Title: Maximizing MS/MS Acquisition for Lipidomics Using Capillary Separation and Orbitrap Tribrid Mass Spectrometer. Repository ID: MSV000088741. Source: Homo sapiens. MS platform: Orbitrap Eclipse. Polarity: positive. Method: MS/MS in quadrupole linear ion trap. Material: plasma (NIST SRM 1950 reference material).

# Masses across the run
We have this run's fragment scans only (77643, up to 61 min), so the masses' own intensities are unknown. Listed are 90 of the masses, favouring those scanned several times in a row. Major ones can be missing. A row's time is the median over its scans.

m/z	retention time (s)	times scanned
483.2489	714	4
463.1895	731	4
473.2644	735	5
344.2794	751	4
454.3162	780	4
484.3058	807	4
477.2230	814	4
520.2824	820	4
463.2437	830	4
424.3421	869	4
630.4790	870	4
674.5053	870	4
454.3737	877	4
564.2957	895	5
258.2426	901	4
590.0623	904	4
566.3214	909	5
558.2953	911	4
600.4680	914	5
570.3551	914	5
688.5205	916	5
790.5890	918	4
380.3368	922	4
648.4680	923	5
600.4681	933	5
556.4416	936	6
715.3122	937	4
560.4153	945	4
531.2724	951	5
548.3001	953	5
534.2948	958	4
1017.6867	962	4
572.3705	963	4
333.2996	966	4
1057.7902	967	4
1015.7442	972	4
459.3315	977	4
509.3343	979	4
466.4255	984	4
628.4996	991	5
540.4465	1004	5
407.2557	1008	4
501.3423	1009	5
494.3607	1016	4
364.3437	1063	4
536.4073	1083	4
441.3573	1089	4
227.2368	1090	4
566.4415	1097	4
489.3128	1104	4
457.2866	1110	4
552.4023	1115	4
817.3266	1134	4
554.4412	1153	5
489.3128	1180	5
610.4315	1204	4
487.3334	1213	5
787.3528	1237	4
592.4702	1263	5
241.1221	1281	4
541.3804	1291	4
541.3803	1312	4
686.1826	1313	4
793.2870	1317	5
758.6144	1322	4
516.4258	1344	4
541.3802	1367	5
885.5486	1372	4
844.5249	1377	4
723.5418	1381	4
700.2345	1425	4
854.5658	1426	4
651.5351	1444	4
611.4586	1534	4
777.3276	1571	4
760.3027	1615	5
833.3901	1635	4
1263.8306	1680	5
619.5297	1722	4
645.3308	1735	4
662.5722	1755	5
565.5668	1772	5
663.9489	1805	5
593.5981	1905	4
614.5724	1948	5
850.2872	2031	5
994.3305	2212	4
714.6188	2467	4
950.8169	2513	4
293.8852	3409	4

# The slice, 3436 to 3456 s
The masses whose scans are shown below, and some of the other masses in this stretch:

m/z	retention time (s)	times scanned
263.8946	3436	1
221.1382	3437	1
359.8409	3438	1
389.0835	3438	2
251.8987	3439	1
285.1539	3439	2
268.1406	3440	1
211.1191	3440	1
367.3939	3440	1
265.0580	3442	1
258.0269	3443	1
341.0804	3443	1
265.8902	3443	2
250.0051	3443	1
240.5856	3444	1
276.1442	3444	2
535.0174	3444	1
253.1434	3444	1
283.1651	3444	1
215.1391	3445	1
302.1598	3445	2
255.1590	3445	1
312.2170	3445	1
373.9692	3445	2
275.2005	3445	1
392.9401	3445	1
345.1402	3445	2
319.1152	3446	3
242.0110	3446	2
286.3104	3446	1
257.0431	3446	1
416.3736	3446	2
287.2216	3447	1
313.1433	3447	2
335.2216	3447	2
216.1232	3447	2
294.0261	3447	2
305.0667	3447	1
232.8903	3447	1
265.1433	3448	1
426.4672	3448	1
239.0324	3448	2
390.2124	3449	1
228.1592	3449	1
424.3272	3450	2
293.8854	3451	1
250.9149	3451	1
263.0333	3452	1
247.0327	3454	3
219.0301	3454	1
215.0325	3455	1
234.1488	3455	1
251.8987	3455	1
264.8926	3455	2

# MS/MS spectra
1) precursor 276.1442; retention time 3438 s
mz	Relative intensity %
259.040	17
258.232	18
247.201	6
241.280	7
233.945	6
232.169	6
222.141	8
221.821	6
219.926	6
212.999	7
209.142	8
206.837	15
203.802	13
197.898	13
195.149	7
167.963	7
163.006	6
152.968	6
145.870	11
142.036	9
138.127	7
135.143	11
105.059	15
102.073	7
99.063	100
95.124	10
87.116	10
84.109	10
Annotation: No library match. No formula scored well.

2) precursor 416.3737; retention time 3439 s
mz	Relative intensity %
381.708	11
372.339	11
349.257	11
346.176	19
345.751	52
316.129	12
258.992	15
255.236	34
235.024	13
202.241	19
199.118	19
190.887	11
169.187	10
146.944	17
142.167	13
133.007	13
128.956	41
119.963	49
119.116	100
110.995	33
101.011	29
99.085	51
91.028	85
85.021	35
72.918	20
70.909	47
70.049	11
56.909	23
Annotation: Tentative composition C24H50NO4+. Much of the strong signal is not assigned to this ion.

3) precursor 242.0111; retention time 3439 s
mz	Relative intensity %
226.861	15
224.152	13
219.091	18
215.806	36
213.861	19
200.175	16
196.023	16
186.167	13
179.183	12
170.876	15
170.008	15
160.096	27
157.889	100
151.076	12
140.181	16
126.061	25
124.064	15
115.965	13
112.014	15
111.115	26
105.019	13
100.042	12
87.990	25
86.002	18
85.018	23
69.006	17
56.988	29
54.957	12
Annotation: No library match. No formula scored well.

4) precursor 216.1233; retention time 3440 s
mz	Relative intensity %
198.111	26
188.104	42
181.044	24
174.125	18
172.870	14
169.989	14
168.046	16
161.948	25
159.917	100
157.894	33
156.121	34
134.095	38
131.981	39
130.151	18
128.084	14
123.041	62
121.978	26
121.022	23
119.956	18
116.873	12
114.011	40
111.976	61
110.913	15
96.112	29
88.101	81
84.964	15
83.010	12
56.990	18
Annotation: Tentative composition C10H18NO4+.

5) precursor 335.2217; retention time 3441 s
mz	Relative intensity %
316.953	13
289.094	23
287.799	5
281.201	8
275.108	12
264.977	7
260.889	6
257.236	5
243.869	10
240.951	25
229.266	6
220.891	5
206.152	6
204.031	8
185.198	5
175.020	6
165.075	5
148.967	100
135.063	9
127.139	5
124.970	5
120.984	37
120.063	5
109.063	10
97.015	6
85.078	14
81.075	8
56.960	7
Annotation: Tentative composition C20H31O4+.

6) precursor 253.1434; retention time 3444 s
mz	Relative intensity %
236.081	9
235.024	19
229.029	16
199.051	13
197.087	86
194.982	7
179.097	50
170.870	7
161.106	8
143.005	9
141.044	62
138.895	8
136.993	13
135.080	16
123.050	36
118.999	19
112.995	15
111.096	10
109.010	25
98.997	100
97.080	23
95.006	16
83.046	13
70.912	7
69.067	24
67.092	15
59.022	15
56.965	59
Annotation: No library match. No formula scored well.

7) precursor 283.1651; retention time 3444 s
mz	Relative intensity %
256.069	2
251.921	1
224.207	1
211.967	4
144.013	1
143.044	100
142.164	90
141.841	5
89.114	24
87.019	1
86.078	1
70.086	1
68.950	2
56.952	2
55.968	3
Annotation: Tentative composition C14H23N2O4+. A better scan would help confirm this. Much of the strong signal is not assigned to this ion.

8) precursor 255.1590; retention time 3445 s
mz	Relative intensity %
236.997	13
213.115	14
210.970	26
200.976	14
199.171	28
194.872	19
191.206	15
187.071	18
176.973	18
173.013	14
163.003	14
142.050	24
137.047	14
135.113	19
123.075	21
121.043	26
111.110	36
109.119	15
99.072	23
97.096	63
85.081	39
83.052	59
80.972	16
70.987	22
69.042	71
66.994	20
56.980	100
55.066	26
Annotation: Tentative composition C14H23O4+. This ion alone may not settle the call. Much of the strong signal is not assigned to this ion.

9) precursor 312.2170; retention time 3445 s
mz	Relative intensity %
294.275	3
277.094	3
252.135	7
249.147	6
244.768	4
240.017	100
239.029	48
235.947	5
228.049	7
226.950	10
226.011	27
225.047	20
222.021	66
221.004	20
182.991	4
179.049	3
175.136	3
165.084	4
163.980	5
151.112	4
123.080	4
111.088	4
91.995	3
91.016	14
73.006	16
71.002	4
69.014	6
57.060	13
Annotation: Tentative composition C17H30NO4+. Much of the strong signal is not assigned to this ion.

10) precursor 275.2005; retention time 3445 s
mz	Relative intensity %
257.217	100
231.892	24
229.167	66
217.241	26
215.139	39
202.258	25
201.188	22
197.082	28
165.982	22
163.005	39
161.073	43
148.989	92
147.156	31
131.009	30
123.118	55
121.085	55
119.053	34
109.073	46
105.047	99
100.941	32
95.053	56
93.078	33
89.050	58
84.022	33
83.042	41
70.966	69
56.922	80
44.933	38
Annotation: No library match. No formula scored well.

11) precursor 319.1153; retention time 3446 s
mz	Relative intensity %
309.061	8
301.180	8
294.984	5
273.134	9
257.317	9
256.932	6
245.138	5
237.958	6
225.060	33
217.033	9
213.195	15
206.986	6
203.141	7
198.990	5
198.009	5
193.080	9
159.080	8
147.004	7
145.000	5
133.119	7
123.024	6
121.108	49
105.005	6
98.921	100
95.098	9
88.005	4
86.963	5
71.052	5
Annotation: Tentative composition C15H20NaO6+. This ion alone may not settle the call. Much of the strong signal is not assigned to this ion.

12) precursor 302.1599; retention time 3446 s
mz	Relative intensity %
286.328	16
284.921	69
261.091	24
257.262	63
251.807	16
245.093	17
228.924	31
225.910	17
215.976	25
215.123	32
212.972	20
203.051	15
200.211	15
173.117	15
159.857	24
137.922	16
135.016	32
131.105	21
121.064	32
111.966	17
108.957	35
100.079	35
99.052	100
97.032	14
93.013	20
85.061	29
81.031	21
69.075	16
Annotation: The ion is C14H24NO6+. A better scan would help confirm this. Much of the strong signal is not assigned to this ion.

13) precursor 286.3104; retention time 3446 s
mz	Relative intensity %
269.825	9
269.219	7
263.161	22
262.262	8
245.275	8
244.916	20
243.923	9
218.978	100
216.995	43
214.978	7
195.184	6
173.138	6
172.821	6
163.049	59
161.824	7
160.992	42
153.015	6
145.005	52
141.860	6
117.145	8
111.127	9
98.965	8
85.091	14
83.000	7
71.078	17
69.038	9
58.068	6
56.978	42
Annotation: Tentative composition C18H40NO+. Much of the strong signal is not assigned to this ion.

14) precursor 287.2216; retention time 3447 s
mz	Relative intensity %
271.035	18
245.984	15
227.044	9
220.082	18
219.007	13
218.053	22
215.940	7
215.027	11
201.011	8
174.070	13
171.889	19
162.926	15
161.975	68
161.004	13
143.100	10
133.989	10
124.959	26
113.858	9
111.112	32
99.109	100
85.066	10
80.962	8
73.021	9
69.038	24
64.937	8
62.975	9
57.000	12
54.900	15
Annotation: Tentative composition C16H31O4+. Much of the strong signal is not assigned to this ion.

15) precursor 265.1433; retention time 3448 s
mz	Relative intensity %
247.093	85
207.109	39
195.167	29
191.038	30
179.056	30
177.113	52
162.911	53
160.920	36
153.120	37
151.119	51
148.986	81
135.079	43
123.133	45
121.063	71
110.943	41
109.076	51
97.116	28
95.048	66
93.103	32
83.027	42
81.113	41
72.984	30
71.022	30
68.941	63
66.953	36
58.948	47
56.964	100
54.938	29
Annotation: Tentative composition C15H21O4+. Much of the strong signal is not assigned to this ion.

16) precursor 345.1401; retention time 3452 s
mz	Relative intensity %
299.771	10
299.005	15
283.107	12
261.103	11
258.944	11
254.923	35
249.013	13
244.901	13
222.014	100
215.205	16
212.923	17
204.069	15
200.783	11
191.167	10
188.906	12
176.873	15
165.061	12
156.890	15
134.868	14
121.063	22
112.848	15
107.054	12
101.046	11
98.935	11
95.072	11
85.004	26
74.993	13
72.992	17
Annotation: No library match. No formula scored well.

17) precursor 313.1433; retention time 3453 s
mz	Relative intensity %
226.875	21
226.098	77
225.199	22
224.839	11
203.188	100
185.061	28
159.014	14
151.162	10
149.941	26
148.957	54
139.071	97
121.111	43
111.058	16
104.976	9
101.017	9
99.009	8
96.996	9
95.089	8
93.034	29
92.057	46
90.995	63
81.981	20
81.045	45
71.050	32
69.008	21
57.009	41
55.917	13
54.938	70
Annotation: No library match. No formula scored well.

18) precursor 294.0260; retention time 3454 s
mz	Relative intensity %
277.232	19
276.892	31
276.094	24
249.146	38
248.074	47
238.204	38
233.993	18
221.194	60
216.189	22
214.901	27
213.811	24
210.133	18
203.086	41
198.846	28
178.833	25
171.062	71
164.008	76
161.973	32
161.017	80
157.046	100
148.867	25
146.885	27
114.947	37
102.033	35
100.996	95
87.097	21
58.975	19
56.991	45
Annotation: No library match. No formula scored well.

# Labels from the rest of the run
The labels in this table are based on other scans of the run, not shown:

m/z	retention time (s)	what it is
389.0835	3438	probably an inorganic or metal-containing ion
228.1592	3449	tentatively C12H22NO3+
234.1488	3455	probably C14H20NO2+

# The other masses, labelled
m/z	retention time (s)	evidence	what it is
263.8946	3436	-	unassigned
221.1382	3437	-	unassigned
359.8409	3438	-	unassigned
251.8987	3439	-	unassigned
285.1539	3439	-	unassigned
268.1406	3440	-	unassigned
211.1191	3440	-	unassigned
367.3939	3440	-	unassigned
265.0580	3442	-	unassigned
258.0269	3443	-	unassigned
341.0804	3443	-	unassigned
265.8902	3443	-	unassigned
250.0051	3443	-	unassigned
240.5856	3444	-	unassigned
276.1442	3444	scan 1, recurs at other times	unassigned (perhaps background, or a peak's tail)
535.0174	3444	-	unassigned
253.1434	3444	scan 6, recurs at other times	unassigned (perhaps background, or a peak's tail)
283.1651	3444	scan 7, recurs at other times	tentatively C14H23N2O4+ (the spectrum may be mixed) (perhaps background, or a peak's tail)
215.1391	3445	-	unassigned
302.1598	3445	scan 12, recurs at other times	probably C14H24NO6+ (the spectrum may be mixed) (perhaps background, or a peak's tail)
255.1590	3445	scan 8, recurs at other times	tentatively C14H23O4+ (the spectrum may be mixed) (perhaps background, or a peak's tail)
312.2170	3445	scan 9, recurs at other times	tentatively C17H30NO4+ (the spectrum may be mixed) (perhaps background, or a peak's tail)
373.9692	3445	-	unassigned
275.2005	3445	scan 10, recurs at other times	unassigned (perhaps background, or a peak's tail)
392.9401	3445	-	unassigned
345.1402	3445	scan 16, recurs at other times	unassigned (perhaps background, or a peak's tail)
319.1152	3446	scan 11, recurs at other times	tentatively C15H20NaO6+ (the spectrum may be mixed) (perhaps background, or a peak's tail)
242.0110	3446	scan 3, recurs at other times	unassigned (perhaps background, or a peak's tail)
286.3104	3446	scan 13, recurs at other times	tentatively C18H40NO+ (the spectrum may be mixed) (perhaps background, or a peak's tail)
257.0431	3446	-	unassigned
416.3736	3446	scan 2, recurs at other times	tentatively C24H50NO4+ (the spectrum may be mixed) (perhaps background, or a peak's tail)
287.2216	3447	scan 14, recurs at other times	tentatively C16H31O4+ (the spectrum may be mixed) (perhaps background, or a peak's tail)
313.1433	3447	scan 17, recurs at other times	unassigned (perhaps background, or a peak's tail)
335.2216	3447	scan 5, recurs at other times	tentatively C20H31O4+ (perhaps background, or a peak's tail)
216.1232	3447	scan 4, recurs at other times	tentatively C10H18NO4+ (perhaps background, or a peak's tail)
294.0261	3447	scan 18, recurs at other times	unassigned (perhaps background, or a peak's tail)
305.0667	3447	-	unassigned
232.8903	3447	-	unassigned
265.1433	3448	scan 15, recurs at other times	tentatively C15H21O4+ (the spectrum may be mixed) (perhaps background, or a peak's tail)
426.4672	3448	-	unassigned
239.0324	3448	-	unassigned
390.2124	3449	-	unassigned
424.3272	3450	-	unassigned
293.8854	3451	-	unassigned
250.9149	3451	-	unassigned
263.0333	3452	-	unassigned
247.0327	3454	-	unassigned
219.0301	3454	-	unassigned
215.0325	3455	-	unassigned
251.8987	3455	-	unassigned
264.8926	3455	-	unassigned